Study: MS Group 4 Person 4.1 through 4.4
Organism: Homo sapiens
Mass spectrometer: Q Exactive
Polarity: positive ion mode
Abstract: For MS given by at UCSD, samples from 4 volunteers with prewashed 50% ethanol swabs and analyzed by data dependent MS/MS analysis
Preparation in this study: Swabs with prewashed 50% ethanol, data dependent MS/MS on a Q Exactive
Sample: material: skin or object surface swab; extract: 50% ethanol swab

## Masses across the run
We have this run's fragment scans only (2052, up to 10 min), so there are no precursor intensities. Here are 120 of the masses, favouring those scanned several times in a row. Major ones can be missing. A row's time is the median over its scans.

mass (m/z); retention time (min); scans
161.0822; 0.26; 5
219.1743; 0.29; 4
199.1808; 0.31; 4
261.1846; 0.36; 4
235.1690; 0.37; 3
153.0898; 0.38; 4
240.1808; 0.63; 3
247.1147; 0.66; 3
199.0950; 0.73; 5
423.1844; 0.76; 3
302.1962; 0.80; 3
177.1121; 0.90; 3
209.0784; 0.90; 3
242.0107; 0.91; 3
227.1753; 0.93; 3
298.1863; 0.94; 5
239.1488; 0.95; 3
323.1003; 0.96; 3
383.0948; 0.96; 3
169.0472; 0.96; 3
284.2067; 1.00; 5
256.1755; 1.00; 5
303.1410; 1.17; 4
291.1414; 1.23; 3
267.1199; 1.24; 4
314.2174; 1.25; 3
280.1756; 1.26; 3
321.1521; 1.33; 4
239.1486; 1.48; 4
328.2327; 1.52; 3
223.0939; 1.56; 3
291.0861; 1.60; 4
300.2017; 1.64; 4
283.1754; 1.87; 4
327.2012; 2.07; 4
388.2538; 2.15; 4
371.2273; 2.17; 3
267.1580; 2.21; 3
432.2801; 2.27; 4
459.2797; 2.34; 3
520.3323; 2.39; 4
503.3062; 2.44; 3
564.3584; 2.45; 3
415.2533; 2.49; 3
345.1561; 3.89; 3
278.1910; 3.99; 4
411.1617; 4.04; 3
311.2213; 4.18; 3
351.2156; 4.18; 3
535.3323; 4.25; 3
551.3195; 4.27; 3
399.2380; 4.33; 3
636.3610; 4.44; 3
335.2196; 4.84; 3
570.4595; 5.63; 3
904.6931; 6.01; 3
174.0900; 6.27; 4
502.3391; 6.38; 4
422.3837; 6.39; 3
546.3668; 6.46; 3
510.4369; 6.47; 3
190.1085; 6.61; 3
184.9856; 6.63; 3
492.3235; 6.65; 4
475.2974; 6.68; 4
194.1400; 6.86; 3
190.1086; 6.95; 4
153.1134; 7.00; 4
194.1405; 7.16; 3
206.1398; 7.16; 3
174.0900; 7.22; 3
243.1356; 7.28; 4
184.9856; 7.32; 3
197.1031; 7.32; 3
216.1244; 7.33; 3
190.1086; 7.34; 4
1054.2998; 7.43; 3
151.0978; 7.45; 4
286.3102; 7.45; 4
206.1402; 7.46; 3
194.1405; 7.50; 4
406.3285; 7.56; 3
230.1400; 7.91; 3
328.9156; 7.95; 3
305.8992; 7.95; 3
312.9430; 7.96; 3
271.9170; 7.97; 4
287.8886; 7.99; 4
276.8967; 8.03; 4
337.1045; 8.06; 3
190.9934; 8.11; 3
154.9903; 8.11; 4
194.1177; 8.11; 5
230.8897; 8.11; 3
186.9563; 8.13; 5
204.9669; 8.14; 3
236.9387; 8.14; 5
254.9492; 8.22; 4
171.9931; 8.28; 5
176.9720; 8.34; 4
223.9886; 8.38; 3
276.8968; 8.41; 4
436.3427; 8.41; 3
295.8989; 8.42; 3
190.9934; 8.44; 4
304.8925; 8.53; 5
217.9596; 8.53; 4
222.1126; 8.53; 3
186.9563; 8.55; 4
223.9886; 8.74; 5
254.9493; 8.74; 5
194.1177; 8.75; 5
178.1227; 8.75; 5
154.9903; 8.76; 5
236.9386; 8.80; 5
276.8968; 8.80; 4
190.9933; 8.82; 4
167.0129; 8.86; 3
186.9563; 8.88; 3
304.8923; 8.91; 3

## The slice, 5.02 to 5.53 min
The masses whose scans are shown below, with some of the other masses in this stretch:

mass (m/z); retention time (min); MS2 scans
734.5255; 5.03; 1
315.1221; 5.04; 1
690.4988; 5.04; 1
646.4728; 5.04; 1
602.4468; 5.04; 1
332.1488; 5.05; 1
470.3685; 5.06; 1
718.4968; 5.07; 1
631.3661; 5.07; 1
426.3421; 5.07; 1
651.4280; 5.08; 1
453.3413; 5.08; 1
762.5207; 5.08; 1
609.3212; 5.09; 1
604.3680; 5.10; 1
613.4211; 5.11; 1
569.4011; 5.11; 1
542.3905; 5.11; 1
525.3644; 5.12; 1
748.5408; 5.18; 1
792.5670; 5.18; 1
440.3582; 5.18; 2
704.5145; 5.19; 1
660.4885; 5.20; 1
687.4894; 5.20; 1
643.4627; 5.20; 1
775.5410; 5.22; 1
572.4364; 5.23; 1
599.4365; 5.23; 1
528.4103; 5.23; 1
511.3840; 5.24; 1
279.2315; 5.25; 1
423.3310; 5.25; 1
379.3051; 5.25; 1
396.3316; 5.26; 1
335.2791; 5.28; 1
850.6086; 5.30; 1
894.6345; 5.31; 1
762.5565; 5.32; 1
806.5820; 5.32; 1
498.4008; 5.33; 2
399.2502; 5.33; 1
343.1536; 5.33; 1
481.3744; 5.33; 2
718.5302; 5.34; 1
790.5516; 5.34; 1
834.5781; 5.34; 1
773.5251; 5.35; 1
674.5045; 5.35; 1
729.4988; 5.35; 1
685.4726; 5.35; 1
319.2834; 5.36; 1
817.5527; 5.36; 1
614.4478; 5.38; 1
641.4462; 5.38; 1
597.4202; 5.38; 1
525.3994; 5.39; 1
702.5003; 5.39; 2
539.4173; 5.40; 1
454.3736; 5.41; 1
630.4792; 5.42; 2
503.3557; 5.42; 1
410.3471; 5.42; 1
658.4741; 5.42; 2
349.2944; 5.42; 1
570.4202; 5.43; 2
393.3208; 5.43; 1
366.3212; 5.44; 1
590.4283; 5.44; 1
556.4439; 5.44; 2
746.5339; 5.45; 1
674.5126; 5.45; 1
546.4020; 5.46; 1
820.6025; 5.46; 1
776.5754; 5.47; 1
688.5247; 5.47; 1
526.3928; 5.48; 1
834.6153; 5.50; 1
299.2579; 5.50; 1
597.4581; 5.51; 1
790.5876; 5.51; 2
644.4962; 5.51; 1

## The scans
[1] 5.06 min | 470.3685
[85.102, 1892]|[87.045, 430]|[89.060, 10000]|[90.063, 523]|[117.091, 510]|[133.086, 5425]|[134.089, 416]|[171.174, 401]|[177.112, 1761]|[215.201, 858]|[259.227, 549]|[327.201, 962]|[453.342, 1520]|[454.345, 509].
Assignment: [M+NH4]+ of C23H48O8; best candidate, uncertain: CCCCCCCCCOCCOCCOCCOCCOCCOCCOCCO. (p = 0.62). Likely class: Organooxygen compounds.
Ranked candidates for C23H48O8 [M+NH4]+: CCCCCCCCCOCCOCCOCCOCCOCCOCCOCCO (62%) | other (38%)
Fragment ions: 453.342 C23H49O8+ (loss of NH3) | 327.201 C14H31O8+ | 215.201 C13H27O2+ | 171.174 C11H23O+ | 117.091 C6H13O2+ | 89.060 C4H9O2+ | 87.045 C4H7O2+ | 85.102 C6H13+

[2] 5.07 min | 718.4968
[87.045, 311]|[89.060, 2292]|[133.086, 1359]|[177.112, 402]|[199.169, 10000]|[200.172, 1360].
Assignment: [M+NH4]+ of C34H68O14; best candidate, uncertain: CCCCCCCCCC(=O)OCCOCCOCCOCCOCCOCCOCCOCCOCCOCCOCCOCCO. (p = 0.62). Likely class: Fatty Acyls.
Ranked candidates for C34H68O14 [M+NH4]+: CCCCCCCCCC(=O)OCCOCCOCCOCCOCCOCCOCCOCCOCCOCCOCCOCCO (62%) | other (38%)
Fragment ions: 199.169 C12H23O2+ | 89.060 C4H9O2+

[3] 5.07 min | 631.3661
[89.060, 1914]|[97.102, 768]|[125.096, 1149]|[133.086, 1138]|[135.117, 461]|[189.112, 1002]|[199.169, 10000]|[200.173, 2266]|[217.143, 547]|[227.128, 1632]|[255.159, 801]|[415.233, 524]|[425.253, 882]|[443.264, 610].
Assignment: Ion formula probably C32H55O12+.
Fragment ions: 443.264 C23H39O8+ | 425.253 C23H37O7+ | 415.233 C21H35O8+ | 255.159 C14H23O4+ | 227.128 C12H19O4+ | 217.143 C11H21O4+ | 199.169 C12H23O2+ | 189.112 C9H17O4+ | 135.117 C10H15+ | 125.096 C8H13O+ | 97.102 C7H13+ | 89.060 C4H9O2+

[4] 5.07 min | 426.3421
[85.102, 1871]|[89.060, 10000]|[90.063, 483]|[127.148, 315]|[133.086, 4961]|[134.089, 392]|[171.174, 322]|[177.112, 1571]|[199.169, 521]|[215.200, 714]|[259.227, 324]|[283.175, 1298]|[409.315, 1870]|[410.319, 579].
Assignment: [M+NH4]+ of C21H44O7; best candidate, uncertain: CCCCCCCCCOCCOCCOCCOCCOCCOCCO. (p = 0.66). Likely class: Organooxygen compounds.
Ranked candidates for C21H44O7 [M+NH4]+: CCCCCCCCCOCCOCCOCCOCCOCCOCCO (66%) | other (34%)
Fragment ions: 409.315 C21H45O7+ (loss of NH3) | 283.175 C12H27O7+ | 215.200 C13H27O2+ | 199.169 C12H23O2+ | 89.060 C4H9O2+ | 85.102 C6H13+

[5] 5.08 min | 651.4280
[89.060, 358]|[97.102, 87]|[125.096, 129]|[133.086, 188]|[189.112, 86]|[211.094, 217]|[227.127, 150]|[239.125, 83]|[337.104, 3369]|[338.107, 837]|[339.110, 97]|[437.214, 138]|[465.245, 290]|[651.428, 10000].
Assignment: Ion formula probably C31H64NaO12+. Another ion of the same compound would help confirm this.

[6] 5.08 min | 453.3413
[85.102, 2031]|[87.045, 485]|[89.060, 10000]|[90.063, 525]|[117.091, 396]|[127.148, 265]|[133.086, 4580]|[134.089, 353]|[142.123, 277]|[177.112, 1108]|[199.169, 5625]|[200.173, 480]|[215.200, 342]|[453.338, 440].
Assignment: Comes out with scan 1, and the two masses fit one molecule, C23H48O8, as [M+NH4]+ there and [M+H]+ here. So this ion is probably C23H49O8+.
Fragment ions: 453.338 precursor | 199.169 C12H23O2+ | 89.060 C4H9O2+ | 87.045 C4H7O2+ | 85.102 C6H13+

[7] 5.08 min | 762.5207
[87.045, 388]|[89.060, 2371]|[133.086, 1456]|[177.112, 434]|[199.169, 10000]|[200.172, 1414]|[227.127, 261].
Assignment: [M+NH4]+ of C36H72O15, probably CCCCCCCCCC(=O)OCCOCCOCCOCCOCCOCCOCCOCCOCCOCCOCCOCCOCCO. (p = 0.72). Likely class: Fatty Acyls.
Ranked candidates for C36H72O15 [M+NH4]+: CCCCCCCCCC(=O)OCCOCCOCCOCCOCCOCCOCCOCCOCCOCCOCCOCCOCCO (72%) | other (28%)
Fragment ions: 199.169 C12H23O2+ (*CCOC(=O)CCCCCCCCC) | 89.060 C4H9O2+ (*CCOCCO)

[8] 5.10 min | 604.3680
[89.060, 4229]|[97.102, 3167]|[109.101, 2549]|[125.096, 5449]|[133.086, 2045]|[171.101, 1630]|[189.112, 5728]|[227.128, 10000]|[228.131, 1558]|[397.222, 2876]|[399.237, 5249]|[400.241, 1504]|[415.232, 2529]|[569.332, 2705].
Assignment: Ion formula probably C30H54NO11+.
Fragment ions: 569.332 C30H49O10+ (loss of H2O + NH3) | 415.232 C21H35O8+ | 399.237 C21H35O7+ | 397.222 C21H33O7+ | 227.128 C12H19O4+ | 189.112 C9H17O4+ | 171.101 C9H15O3+ | 125.096 C8H13O+ | 109.101 C8H13+ | 97.102 C7H13+ | 89.060 C4H9O2+

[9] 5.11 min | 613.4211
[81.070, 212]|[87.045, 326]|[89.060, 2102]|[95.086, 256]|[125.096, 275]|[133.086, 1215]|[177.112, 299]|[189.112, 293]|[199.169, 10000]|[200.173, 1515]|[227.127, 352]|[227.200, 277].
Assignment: [M+H]+ of C30H60O12; best candidate, uncertain: CCCCCCCCCC(=O)OCCOCCOCCOCCOCCOCCOCCOCCOCCOCCO. (p = 0.68). Likely class: Fatty Acyls.
Ranked candidates for C30H60O12 [M+H]+: CCCCCCCCCC(=O)OCCOCCOCCOCCOCCOCCOCCOCCOCCOCCO (68%) | other (32%)
Fragment ions: 199.169 C12H23O2+ | 89.060 C4H9O2+

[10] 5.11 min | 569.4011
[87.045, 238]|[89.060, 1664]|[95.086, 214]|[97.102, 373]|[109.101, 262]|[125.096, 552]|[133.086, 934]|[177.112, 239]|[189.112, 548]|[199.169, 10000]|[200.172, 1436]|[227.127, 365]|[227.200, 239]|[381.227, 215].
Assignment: Tentative formulas, best first: C32H57O8+ 0.19. Small ions: 89.060 C4H9O2+. Commonly read as 89.060 (polyethylene glycol unit), though other structures fit.

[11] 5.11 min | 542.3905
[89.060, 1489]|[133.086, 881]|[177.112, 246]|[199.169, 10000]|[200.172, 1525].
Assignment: [M+NH4]+ of C26H52O10, probably CCCCCCCCCC(=O)OCCOCCOCCOCCOCCOCCOCCOCCO. (p = 0.71).
Ranked candidates for C26H52O10 [M+NH4]+: CCCCCCCCCC(=O)OCCOCCOCCOCCOCCOCCOCCOCCO (71%) | other (29%)
Fragment ions: 199.169 C12H23O2+ (*CCOC(=O)CCCCCCCCC) | 89.060 C4H9O2+ (*CCOCCO)

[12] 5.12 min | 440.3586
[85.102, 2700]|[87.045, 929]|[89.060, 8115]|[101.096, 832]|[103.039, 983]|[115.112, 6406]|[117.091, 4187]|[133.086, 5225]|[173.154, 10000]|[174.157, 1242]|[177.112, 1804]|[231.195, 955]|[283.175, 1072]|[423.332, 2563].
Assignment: Ion C22H50NO7+, likely [M+NH4]+ of C22H46O7; structure open. (p = 0.83). Likely class: Organooxygen compounds. A better scan would help confirm this.
Ranked candidates for C22H46O7 [M+NH4]+: CCCCCCCCCCOCCOCCOCCOCCOCCOCCO (37%) | CC(C)CCCCCCCOCCOCCOCCOCCOCCOCCO (5%) | other (58%)
Fragment ions: 423.332 C22H47O7+ (loss of NH3) | 283.175 C12H27O7+ | 231.195 C13H27O3+ | 173.154 C10H21O2+ | 117.091 C6H13O2+ | 115.112 C7H15O+ | 103.039 C4H7O3+ | 101.096 C6H13O+ | 89.060 C4H9O2+ | 87.045 C4H7O2+ | 85.102 C6H13+

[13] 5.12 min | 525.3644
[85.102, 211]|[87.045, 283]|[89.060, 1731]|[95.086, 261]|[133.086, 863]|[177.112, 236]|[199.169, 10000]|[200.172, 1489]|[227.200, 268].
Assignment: Elutes with scan 11, and together they fit one molecule, C26H52O10, as [M+NH4]+ there and [M+H]+ here. That would make the ion C26H53O10+.
Fragment ions: 199.169 C12H23O2+ | 89.060 C4H9O2+

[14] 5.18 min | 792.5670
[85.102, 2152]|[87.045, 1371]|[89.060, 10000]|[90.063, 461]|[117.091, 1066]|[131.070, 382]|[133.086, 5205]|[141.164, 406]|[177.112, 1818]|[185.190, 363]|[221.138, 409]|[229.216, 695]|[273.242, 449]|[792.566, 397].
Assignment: [M+NH4]+ of C38H78O15; a weak lead is CCCCCCCCCCOCCOCCOCCOCCOCCOCCOCCOCCOCCOCCOCCOCCOCCOCCO or something close to it. (p = 0.69). Likely class: Organooxygen compounds.
Fragment ions: 792.566 precursor | 273.242 C16H33O3+ | 229.216 C14H29O2+ | 221.138 C10H21O5+ | 141.164 C10H21+ | 117.091 C6H13O2+ | 89.060 C4H9O2+ | 87.045 C4H7O2+ | 85.102 C6H13+

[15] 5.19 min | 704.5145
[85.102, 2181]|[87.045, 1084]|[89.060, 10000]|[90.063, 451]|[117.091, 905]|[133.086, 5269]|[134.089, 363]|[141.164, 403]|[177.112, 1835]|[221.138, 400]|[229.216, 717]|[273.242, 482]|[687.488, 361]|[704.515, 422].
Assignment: [M+NH4]+ of C34H70O13; a weak lead is CCCCCCCCCCOCCOCCOCCOCCOCCOCCOCCOCCOCCOCCOCCOCCO or something close to it. (p = 0.54). Likely class: Organooxygen compounds.
Fragment ions: 704.515 precursor | 273.242 C16H33O3+ | 229.216 C14H29O2+ | 221.138 C10H21O5+ | 141.164 C10H21+ | 117.091 C6H13O2+ | 89.060 C4H9O2+ | 87.045 C4H7O2+ | 85.102 C6H13+

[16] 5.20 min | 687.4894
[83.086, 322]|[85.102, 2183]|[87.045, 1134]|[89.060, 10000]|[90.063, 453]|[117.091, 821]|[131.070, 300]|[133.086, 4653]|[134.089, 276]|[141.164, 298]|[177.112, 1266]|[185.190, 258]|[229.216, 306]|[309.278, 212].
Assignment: Elutes with scan 15, and the two masses fit one molecule, C34H70O13, as [M+NH4]+ there and [M+H]+ here. [M+H]+ of C34H70O13; a weak lead is CCCCCCCCCCOCCOCCOCCOCCOCCOCCOCCOCCOCCOCCOCCOCCO or something close to it. (p = 0.69).
Fragment ions: 117.091 C6H13O2+ | 89.060 C4H9O2+ | 87.045 C4H7O2+ | 85.102 C6H13+

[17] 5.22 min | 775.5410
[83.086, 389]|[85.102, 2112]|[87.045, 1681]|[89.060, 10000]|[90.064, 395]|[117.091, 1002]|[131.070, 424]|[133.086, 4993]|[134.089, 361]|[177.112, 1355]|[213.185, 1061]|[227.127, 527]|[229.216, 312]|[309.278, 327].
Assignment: Appears at about the same time as scan 14, and the two masses fit one molecule, C38H78O15, as [M+NH4]+ there and [M+H]+ here. The ion is then C38H79O15+.
Fragment ions: 227.127 C12H19O4+ | 213.185 C13H25O2+ | 131.070 C6H11O3+ | 117.091 C6H13O2+ | 89.060 C4H9O2+ | 87.045 C4H7O2+ | 85.102 C6H13+

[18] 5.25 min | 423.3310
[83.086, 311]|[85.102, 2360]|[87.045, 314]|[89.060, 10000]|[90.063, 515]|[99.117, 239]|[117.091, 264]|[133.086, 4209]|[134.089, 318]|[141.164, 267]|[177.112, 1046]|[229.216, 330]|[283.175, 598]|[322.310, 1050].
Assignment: Elutes with scan 12, and the two masses fit one molecule, C22H46O7, as [M+NH4]+ there and [M+H]+ here. [M+H]+ of C22H46O7; a weak lead is CCCCCCCCCCOCCOCCOCCOCCOCCOCCO or something close to it. (p = 0.53). Likely class: Organooxygen compounds.
Fragment ions: 283.175 C12H27O7+ | 89.060 C4H9O2+ | 85.102 C6H13+

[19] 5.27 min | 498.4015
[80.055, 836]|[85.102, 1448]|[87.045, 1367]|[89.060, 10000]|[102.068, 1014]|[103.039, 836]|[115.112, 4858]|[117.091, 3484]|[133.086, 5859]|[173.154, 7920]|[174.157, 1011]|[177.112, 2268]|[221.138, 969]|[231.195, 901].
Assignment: Ion C25H56NO8+, likely [M+NH4]+ of C25H52O8; structure open. (p = 0.85). Likely class: Organooxygen compounds.
Fragment ions: 231.195 C13H27O3+ | 221.138 C10H21O5+ | 173.154 C10H21O2+ | 117.091 C6H13O2+ | 115.112 C7H15O+ | 103.039 C4H7O3+ | 89.060 C4H9O2+ | 87.045 C4H7O2+ | 85.102 C6H13+

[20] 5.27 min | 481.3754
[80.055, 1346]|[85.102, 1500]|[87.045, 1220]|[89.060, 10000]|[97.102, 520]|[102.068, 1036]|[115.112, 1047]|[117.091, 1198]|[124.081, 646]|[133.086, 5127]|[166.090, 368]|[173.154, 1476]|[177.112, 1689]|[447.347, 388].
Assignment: Elutes with scan 19, and together they fit one molecule, C25H52O8, as [M+NH4]+ there and [M+H]+ here. The ion is then C25H53O8+.
Fragment ions: 173.154 C10H21O2+ | 117.091 C6H13O2+ | 115.112 C7H15O+ | 97.102 C7H13+ | 89.060 C4H9O2+ | 87.045 C4H7O2+ | 85.102 C6H13+

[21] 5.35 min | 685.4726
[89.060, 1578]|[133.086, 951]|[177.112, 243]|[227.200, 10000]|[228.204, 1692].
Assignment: Likely CCCCCCCCCCCC(=O)OCCOCCOCCOCCOCCOCCOCCOCCOCCOCCOCCO or a close isomer (C34H68O13, [M+H]+). (p = 0.74).
Fragment ions: 227.200 C14H27O2+ | 89.060 C4H9O2+

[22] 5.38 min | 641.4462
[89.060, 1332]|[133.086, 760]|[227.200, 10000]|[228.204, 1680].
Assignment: Likely CCCCCCCCCCCC(=O)OCCOCCOCCOCCOCCOCCOCCOCCOCCOCCO or a close isomer (C32H64O12, [M+H]+). (p = 0.78). Likely class: Fatty Acyls.
Fragment ions: 227.200 C14H27O2+ | 89.060 C4H9O2+

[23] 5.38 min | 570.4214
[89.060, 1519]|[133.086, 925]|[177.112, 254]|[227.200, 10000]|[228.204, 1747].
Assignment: Likely CCCCCCCCCCCC(=O)OCCOCCOCCOCCOCCOCCOCCOCCO or a close isomer (C28H56O10, [M+NH4]+). (p = 0.76). Likely class: Fatty Acyls.
Fragment ions: 227.200 C14H27O2+ | 89.060 C4H9O2+

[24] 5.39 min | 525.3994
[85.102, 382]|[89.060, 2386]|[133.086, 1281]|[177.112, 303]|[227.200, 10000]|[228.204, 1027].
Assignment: Ion formula probably C27H57O9+. (p = 0.76).
Fragment ions: 227.200 C14H27O2+ | 89.060 C4H9O2+

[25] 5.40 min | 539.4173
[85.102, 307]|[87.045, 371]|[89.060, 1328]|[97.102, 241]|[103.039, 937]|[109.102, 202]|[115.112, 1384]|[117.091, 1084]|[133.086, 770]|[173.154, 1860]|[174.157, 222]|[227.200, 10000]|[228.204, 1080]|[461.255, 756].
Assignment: [M+H]+ of C28H58O9; a weak lead is Octaethylene glycol monododecyl ether, CCCCCCCCCCCCOCCOCCOCCOCCOCCOCCOCCOCCO or something close to it. A better scan would help confirm this. (p = 0.58).
Fragment ions: 227.200 C14H27O2+ | 173.154 C10H21O2+ | 117.091 C6H13O2+ | 115.112 C7H15O+ | 103.039 C4H7O3+ | 89.060 C4H9O2+

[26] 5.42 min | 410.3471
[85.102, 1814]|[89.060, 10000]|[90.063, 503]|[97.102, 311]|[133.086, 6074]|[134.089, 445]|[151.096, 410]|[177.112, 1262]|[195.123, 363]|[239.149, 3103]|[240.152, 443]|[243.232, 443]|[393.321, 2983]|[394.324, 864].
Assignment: [M+NH4]+ of C21H44O6; a weak lead is 2-[2-[2-[2-(2-undecoxyethoxy)ethoxy]ethoxy]ethoxy]ethanol, CCCCCCCCCCCOCCOCCOCCOCCOCCO or something close to it. (p = 0.66). Likely class: Organooxygen compounds.
Fragment ions: 393.321 C21H45O6+ (loss of NH3) | 239.149 C10H23O6+ | 151.096 C6H15O4+ | 85.102 C6H13+

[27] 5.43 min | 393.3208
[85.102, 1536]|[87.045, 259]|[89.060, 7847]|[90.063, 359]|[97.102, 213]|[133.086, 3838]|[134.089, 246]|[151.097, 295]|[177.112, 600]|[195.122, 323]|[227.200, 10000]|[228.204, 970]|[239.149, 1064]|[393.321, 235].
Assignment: Appears at about the same time as scan 26, and the two masses fit one molecule, C21H44O6, as [M+NH4]+ there and [M+H]+ here. So this ion is probably C21H45O6+.
Ranked candidates for C21H44O6 [M+H]+: 2-[2-[2-[2-(2-undecoxyethoxy)ethoxy]ethoxy]ethoxy]ethanol, CCCCCCCCCCCOCCOCCOCCOCCOCCO (48%) | CCCCCCCC(C)CCOCCOCCOCCOCCOCCO (7%) | CCCCCCCCC(C)COCCOCCOCCOCCOCCO (5%) | CCC(C)CCCCCCCOCCOCCOCCOCCOCCO (3%) | other (37%)
Fragment ions: 393.321 precursor | 239.149 C10H23O6+ | 85.102 C6H13+

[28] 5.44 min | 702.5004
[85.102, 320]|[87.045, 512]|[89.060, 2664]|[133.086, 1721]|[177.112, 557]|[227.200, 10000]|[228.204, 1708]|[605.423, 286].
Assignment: Elutes with scan 21, and the two masses fit one molecule, C34H68O13, as [M+H]+ there and [M+NH4]+ here. Likely CCCCCCCCCCCC(=O)OCCOCCOCCOCCOCCOCCOCCOCCOCCOCCOCCO or a close isomer (C34H68O13, [M+NH4]+). (p = 0.75).
Fragment ions: 227.200 C14H27O2+ | 89.060 C4H9O2+ | 87.045 C4H7O2+

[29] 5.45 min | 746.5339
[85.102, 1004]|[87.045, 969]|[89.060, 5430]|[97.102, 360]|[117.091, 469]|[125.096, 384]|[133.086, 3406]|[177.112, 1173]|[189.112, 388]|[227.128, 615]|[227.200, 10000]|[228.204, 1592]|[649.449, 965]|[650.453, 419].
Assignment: Tentative formulas, best first: C40H77NO9P+ 0.42. Small ions: 89.060 C4H9O2+, 87.045 C4H7O2+, 85.102 C6H13+. Commonly read as 89.060 (polyethylene glycol unit), though other structures fit.

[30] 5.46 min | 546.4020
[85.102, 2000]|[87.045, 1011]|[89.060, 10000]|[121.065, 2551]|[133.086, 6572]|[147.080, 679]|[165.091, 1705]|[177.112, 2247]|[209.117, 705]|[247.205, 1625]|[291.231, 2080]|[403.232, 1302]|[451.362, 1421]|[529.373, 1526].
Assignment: [M+NH4]+ of C29H52O8; a weak lead is CCCCCCCCCc1ccc(OCCOCCOCCOCCOCCOCCOCCO)cc1 or something close to it. (p = 0.52). Likely class: Benzene and substituted derivatives.
Ranked candidates for C29H52O8 [M+NH4]+: CCCCCCCCCc1ccc(OCCOCCOCCOCCOCCOCCOCCO)cc1 (22%) | CCCCCCC(C)(C)c1ccc(OCCOCCOCCOCCOCCOCCOCCO)cc1 (18%) | other (60%)
Fragment ions: 529.373 C29H53O8+ (loss of NH3) | 451.362 C24H51O7+ (loss of C5H5NO) | 403.232 C20H35O8+ | 291.231 C19H31O2+ | 247.205 C17H27O+ | 209.117 C12H17O3+ | 165.091 C10H13O2+ | 147.080 C10H11O+ | 121.065 C8H9O+ | 87.045 C4H7O2+ | 85.102 C6H13+

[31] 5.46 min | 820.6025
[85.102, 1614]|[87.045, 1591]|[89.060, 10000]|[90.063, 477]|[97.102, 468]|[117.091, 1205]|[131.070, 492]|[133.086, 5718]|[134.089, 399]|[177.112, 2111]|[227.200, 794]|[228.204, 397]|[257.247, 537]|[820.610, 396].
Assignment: [M+NH4]+ of C40H82O15; a weak lead is CCCCCCCCCCCCOCCOCCOCCOCCOCCOCCOCCOCCOCCOCCOCCOCCOCCOCCO or something close to it. (p = 0.55). Likely class: Organooxygen compounds.
Fragment ions: 820.610 precursor | 257.247 C16H33O2+ | 227.200 C14H27O2+ | 131.070 C6H11O3+ | 117.091 C6H13O2+ | 97.102 C7H13+ | 89.060 C4H9O2+ | 87.045 C4H7O2+ | 85.102 C6H13+

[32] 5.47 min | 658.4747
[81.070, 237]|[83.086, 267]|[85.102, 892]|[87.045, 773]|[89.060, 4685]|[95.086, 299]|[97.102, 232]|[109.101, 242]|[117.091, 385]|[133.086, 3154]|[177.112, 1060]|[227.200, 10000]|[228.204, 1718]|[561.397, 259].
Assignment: Comes out with scan 22, and together they fit one molecule, C32H64O12, as [M+H]+ there and [M+NH4]+ here. [M+NH4]+ of C32H64O12; a weak lead is CCCCCCCCCCCC(=O)OCCOCCOCCOCCOCCOCCOCCOCCOCCOCCO or something close to it. (p = 0.67). Likely class: Fatty Acyls.
Fragment ions: 227.200 C14H27O2+ | 89.060 C4H9O2+ | 87.045 C4H7O2+ | 85.102 C6H13+

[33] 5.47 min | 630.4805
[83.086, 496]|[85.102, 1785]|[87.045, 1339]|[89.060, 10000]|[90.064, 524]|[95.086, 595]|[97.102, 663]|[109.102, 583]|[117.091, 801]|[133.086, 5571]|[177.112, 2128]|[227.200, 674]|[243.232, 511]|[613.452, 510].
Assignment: Ion formula probably C31H68NO11+. (p = 0.78).
Fragment ions: 613.452 C31H65O11+ (loss of NH3) | 243.232 C15H31O2+ | 227.200 C14H27O2+ | 117.091 C6H13O2+ | 109.102 C8H13+ | 97.102 C7H13+ | 95.086 C7H11+ | 89.060 C4H9O2+ | 87.045 C4H7O2+ | 85.102 C6H13+ | 83.086 C6H11+

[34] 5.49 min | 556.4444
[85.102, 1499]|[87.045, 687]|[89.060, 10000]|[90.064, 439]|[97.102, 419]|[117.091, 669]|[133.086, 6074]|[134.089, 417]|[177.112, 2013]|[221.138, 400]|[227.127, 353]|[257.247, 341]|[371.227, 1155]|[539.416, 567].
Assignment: Elutes with scan 25, and together they fit one molecule, C28H58O9, as [M+H]+ there and [M+NH4]+ here. [M+NH4]+ of C28H58O9; a weak lead is Octaethylene glycol monododecyl ether, CCCCCCCCCCCCOCCOCCOCCOCCOCCOCCOCCOCCO or something close to it. (p = 0.57). Likely class: Organooxygen compounds.
Fragment ions: 539.416 C28H59O9+ (loss of NH3) | 371.227 C16H35O9+ | 117.091 C6H13O2+ | 97.102 C7H13+ | 89.060 C4H9O2+ | 87.045 C4H7O2+ | 85.102 C6H13+

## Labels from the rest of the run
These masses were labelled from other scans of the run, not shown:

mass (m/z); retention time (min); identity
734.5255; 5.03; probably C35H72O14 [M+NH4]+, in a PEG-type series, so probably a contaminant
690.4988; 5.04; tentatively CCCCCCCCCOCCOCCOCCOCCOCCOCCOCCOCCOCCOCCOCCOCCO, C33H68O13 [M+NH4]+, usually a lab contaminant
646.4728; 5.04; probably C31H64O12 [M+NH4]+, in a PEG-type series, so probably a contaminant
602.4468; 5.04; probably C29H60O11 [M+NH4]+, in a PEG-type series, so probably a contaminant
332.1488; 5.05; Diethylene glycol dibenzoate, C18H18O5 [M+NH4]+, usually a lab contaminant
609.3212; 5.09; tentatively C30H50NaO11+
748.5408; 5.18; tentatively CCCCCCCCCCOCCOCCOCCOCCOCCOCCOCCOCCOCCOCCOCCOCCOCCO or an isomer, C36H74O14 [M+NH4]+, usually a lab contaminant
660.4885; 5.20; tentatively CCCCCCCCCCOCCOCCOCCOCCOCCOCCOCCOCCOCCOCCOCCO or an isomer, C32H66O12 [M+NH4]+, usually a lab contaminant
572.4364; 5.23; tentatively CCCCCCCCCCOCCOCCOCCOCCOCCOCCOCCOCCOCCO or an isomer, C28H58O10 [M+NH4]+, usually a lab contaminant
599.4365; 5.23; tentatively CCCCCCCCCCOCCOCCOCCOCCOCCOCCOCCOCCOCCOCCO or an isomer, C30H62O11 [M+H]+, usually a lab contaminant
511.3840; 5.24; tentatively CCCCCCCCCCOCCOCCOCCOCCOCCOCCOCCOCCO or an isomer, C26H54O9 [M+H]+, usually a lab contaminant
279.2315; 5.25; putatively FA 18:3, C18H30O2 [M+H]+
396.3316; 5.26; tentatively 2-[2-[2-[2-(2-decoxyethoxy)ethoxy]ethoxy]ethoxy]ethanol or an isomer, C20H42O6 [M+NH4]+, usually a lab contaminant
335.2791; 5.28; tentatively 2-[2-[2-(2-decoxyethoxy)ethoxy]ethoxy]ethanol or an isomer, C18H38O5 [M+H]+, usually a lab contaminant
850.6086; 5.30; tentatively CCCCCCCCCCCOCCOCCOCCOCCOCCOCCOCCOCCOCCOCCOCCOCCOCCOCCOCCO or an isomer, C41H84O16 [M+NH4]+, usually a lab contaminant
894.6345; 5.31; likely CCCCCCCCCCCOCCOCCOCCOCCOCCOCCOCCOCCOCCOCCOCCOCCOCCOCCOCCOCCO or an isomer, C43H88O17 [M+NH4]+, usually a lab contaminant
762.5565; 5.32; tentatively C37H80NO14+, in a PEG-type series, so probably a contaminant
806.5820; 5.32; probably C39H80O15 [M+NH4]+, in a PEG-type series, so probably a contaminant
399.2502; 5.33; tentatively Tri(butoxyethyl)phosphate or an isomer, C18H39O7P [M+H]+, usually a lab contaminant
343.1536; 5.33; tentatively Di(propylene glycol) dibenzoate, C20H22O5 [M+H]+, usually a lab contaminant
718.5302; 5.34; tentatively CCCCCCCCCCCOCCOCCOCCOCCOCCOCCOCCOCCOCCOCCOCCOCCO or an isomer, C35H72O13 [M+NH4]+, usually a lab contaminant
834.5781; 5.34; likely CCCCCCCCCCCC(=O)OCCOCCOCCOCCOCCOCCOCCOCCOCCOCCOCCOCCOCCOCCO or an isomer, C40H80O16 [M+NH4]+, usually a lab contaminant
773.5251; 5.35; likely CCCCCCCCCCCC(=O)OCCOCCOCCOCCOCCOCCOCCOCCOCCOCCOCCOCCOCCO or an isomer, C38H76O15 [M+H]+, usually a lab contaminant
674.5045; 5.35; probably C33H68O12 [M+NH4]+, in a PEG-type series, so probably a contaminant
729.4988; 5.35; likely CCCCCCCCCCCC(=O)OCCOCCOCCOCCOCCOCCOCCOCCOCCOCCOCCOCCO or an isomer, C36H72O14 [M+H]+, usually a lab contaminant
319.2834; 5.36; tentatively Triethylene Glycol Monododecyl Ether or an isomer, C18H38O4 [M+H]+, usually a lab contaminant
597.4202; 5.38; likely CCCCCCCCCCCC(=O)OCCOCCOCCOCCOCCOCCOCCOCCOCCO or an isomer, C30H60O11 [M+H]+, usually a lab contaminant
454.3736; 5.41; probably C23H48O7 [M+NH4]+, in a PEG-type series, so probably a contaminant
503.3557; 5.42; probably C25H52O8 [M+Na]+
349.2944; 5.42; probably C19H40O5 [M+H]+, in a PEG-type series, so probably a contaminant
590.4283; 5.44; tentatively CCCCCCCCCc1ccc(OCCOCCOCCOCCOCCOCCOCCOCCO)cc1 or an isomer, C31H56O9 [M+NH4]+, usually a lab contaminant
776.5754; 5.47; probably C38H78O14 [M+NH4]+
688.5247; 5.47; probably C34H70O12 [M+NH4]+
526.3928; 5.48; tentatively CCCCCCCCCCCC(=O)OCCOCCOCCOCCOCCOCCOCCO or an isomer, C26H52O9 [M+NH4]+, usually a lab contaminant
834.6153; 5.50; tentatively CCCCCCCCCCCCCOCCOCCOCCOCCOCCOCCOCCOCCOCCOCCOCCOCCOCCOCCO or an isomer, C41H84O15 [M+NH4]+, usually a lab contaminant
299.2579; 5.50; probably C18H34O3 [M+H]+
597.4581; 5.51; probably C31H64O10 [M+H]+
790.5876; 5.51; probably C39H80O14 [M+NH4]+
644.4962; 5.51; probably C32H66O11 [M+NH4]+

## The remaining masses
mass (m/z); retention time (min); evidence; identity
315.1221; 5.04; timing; probably [M+H]+ of the molecule that gives 332.1488 (Diethylene glycol dibenzoate), usually a lab contaminant
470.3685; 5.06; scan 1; tentatively CCCCCCCCCOCCOCCOCCOCCOCCOCCOCCO, C23H48O8 [M+NH4]+, usually a lab contaminant
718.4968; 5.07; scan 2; tentatively CCCCCCCCCC(=O)OCCOCCOCCOCCOCCOCCOCCOCCOCCOCCOCCOCCO, C34H68O14 [M+NH4]+, usually a lab contaminant
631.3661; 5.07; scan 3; tentatively C32H55O12+
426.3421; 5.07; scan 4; tentatively CCCCCCCCCOCCOCCOCCOCCOCCOCCO, C21H44O7 [M+NH4]+, usually a lab contaminant
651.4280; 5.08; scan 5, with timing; probably [M+Na]+ of the molecule that gives 646.4728 (C31H64O12), in a PEG-type series, so probably a contaminant
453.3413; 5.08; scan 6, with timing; probably [M+H]+ of the molecule that gives 470.3685 (tentatively CCCCCCCCCOCCOCCOCCOCCOCCOCCOCCO), usually a lab contaminant
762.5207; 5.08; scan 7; likely CCCCCCCCCC(=O)OCCOCCOCCOCCOCCOCCOCCOCCOCCOCCOCCOCCOCCO, C36H72O15 [M+NH4]+, usually a lab contaminant
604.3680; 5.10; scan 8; tentatively C30H54NO11+
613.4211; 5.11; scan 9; tentatively CCCCCCCCCC(=O)OCCOCCOCCOCCOCCOCCOCCOCCOCCOCCO, C30H60O12 [M+H]+, usually a lab contaminant
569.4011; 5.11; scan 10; unknown
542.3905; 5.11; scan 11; likely CCCCCCCCCC(=O)OCCOCCOCCOCCOCCOCCOCCOCCO, C26H52O10 [M+NH4]+, usually a lab contaminant
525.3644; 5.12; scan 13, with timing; probably [M+H]+ of the molecule that gives 542.3905 (likely CCCCCCCCCC(=O)OCCOCCOCCOCCOCCOCCOCCOCCO), usually a lab contaminant
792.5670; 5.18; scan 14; tentatively CCCCCCCCCCOCCOCCOCCOCCOCCOCCOCCOCCOCCOCCOCCOCCOCCOCCO or an isomer, C38H78O15 [M+NH4]+, usually a lab contaminant
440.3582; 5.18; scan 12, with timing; probably [M+NH4]+ of the molecule that gives 423.3310 (tentatively CCCCCCCCCCOCCOCCOCCOCCOCCOCCO or an isomer), usually a lab contaminant
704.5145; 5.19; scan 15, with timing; probably [M+NH4]+ of the molecule that gives 687.4894 (C34H70O13), usually a lab contaminant
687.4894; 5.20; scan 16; tentatively CCCCCCCCCCOCCOCCOCCOCCOCCOCCOCCOCCOCCOCCOCCOCCO or an isomer, C34H70O13 [M+H]+, usually a lab contaminant
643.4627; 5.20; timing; probably [M+H]+ of the molecule that gives 660.4885 (tentatively CCCCCCCCCCOCCOCCOCCOCCOCCOCCOCCOCCOCCOCCOCCO or an isomer), usually a lab contaminant
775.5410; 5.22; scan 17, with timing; probably [M+H]+ of the molecule that gives 792.5670 (C38H78O15), usually a lab contaminant
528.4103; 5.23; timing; probably [M+NH4]+ of the molecule that gives 511.3840 (tentatively CCCCCCCCCCOCCOCCOCCOCCOCCOCCOCCOCCO or an isomer), usually a lab contaminant
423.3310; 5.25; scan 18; tentatively CCCCCCCCCCOCCOCCOCCOCCOCCOCCO or an isomer, C22H46O7 [M+H]+, usually a lab contaminant
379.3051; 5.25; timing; probably [M+H]+ of the molecule that gives 396.3316 (C20H42O6), usually a lab contaminant
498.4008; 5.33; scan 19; probably C25H52O8 [M+NH4]+, in a PEG-type series, so probably a contaminant
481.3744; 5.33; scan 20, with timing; probably [M+H]+ of the molecule that gives 498.4008 (C25H52O8), in a PEG-type series, so probably a contaminant
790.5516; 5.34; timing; probably [M+NH4]+ of the molecule that gives 773.5251 (C38H76O15), usually a lab contaminant
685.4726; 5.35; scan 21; likely CCCCCCCCCCCC(=O)OCCOCCOCCOCCOCCOCCOCCOCCOCCOCCOCCO or an isomer, C34H68O13 [M+H]+, usually a lab contaminant
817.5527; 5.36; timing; probably [M+H]+ of the molecule that gives 834.5781 (C40H80O16), usually a lab contaminant
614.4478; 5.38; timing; probably [M+NH4]+ of the molecule that gives 597.4202 (likely CCCCCCCCCCCC(=O)OCCOCCOCCOCCOCCOCCOCCOCCOCCO or an isomer), usually a lab contaminant
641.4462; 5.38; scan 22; likely CCCCCCCCCCCC(=O)OCCOCCOCCOCCOCCOCCOCCOCCOCCOCCO or an isomer, C32H64O12 [M+H]+, usually a lab contaminant
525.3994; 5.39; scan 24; tentatively C27H57O9+, in a PEG-type series, so probably a contaminant
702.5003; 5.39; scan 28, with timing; probably [M+NH4]+ of the molecule that gives 685.4726 (C34H68O13), usually a lab contaminant
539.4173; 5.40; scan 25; tentatively Octaethylene glycol monododecyl ether or an isomer, C28H58O9 [M+H]+, usually a lab contaminant
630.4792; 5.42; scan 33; tentatively C31H68NO11+, in a PEG-type series, so probably a contaminant
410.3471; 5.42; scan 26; tentatively 2-[2-[2-[2-(2-undecoxyethoxy)ethoxy]ethoxy]ethoxy]ethanol or an isomer, C21H44O6 [M+NH4]+, usually a lab contaminant
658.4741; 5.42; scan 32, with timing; probably [M+NH4]+ of the molecule that gives 641.4462 (C32H64O12), usually a lab contaminant
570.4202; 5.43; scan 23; likely CCCCCCCCCCCC(=O)OCCOCCOCCOCCOCCOCCOCCOCCO or an isomer, C28H56O10 [M+NH4]+, usually a lab contaminant
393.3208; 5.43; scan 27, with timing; probably [M+H]+ of the molecule that gives 410.3471 (C21H44O6), usually a lab contaminant
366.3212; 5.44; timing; probably [M+NH4]+ of the molecule that gives 349.2944 (C19H40O5), in a PEG-type series, so probably a contaminant
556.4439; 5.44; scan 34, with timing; probably [M+NH4]+ of the molecule that gives 539.4173 (tentatively Octaethylene glycol monododecyl ether or an isomer), usually a lab contaminant
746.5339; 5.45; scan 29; unknown
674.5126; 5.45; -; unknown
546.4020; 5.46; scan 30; tentatively CCCCCCCCCc1ccc(OCCOCCOCCOCCOCCOCCOCCO)cc1 or an isomer, C29H52O8 [M+NH4]+, usually a lab contaminant
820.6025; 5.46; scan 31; tentatively CCCCCCCCCCCCOCCOCCOCCOCCOCCOCCOCCOCCOCCOCCOCCOCCOCCOCCO or an isomer, C40H82O15 [M+NH4]+, usually a lab contaminant

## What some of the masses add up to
- At 5.04 min, 2 masses probably come from one molecule, C31H64O12, in a PEG-type series, so probably a contaminant: 646.4728 [M+NH4]+ and 651.4280 [M+Na]+.
- At 5.05 min, 2 masses probably come from one molecule, Diethylene glycol dibenzoate (C18H18O5), usually a lab contaminant: 332.1488 [M+NH4]+ and 315.1221 [M+H]+.
- At 5.06 min, 2 masses probably come from one molecule, tentatively CCCCCCCCCOCCOCCOCCOCCOCCOCCOCCO (C23H48O8), usually a lab contaminant: 470.3685 [M+NH4]+ and 453.3413 [M+H]+.
- At 5.11 min, 2 masses probably come from one molecule, likely CCCCCCCCCC(=O)OCCOCCOCCOCCOCCOCCOCCOCCO (C26H52O10), usually a lab contaminant: 542.3905 [M+NH4]+ and 525.3644 [M+H]+.
- At 5.18 min, 2 masses probably come from one molecule, tentatively CCCCCCCCCCOCCOCCOCCOCCOCCOCCOCCOCCOCCOCCOCCOCCOCCOCCO or an isomer (C38H78O15), usually a lab contaminant: 792.5670 [M+NH4]+ and 775.5410 [M+H]+.
- At 5.20 min, 2 masses probably come from one molecule, tentatively CCCCCCCCCCOCCOCCOCCOCCOCCOCCOCCOCCOCCOCCOCCO or an isomer (C32H66O12), usually a lab contaminant: 660.4885 [M+NH4]+ and 643.4627 [M+H]+.
- At 5.20 min, 2 masses probably come from one molecule, tentatively CCCCCCCCCCOCCOCCOCCOCCOCCOCCOCCOCCOCCOCCOCCOCCO or an isomer (C34H70O13), usually a lab contaminant: 687.4894 [M+H]+ and 704.5145 [M+NH4]+.
- At 5.24 min, 2 masses probably come from one molecule, tentatively CCCCCCCCCCOCCOCCOCCOCCOCCOCCOCCOCCO or an isomer (C26H54O9), usually a lab contaminant: 511.3840 [M+H]+ and 528.4103 [M+NH4]+.
- At 5.25 min, 2 masses probably come from one molecule, tentatively CCCCCCCCCCOCCOCCOCCOCCOCCOCCO or an isomer (C22H46O7), usually a lab contaminant: 423.3310 [M+H]+ and 440.3582 [M+NH4]+.
- At 5.26 min, 2 masses probably come from one molecule, tentatively 2-[2-[2-[2-(2-decoxyethoxy)ethoxy]ethoxy]ethoxy]ethanol or an isomer (C20H42O6), usually a lab contaminant: 396.3316 [M+NH4]+ and 379.3051 [M+H]+.
- At 5.33 min, 2 masses probably come from one molecule, C25H52O8, in a PEG-type series, so probably a contaminant: 498.4008 [M+NH4]+ and 481.3744 [M+H]+.
- At 5.34 min, 2 masses probably come from one molecule, likely CCCCCCCCCCCC(=O)OCCOCCOCCOCCOCCOCCOCCOCCOCCOCCOCCOCCOCCOCCO or an isomer (C40H80O16), usually a lab contaminant: 834.5781 [M+NH4]+ and 817.5527 [M+H]+.
- At 5.35 min, 2 masses probably come from one molecule, likely CCCCCCCCCCCC(=O)OCCOCCOCCOCCOCCOCCOCCOCCOCCOCCOCCOCCOCCO or an isomer (C38H76O15), usually a lab contaminant: 773.5251 [M+H]+ and 790.5516 [M+NH4]+.
- At 5.35 min, 2 masses probably come from one molecule, likely CCCCCCCCCCCC(=O)OCCOCCOCCOCCOCCOCCOCCOCCOCCOCCOCCO or an isomer (C34H68O13), usually a lab contaminant: 685.4726 [M+H]+ and 702.5003 [M+NH4]+.
- At 5.38 min, 2 masses probably come from one molecule, likely CCCCCCCCCCCC(=O)OCCOCCOCCOCCOCCOCCOCCOCCOCCOCCO or an isomer (C32H64O12), usually a lab contaminant: 641.4462 [M+H]+ and 658.4741 [M+NH4]+.
- At 5.38 min, 2 masses probably come from one molecule, likely CCCCCCCCCCCC(=O)OCCOCCOCCOCCOCCOCCOCCOCCOCCO or an isomer (C30H60O11), usually a lab contaminant: 597.4202 [M+H]+ and 614.4478 [M+NH4]+.
- At 5.40 min, 2 masses probably come from one molecule, tentatively Octaethylene glycol monododecyl ether or an isomer (C28H58O9), usually a lab contaminant: 539.4173 [M+H]+ and 556.4439 [M+NH4]+.
- At 5.42 min, 2 masses probably come from one molecule, tentatively 2-[2-[2-[2-(2-undecoxyethoxy)ethoxy]ethoxy]ethoxy]ethanol or an isomer (C21H44O6), usually a lab contaminant: 410.3471 [M+NH4]+ and 393.3208 [M+H]+.
- At 5.42 min, 2 masses probably come from one molecule, C19H40O5, in a PEG-type series, so probably a contaminant: 349.2944 [M+H]+ and 366.3212 [M+NH4]+.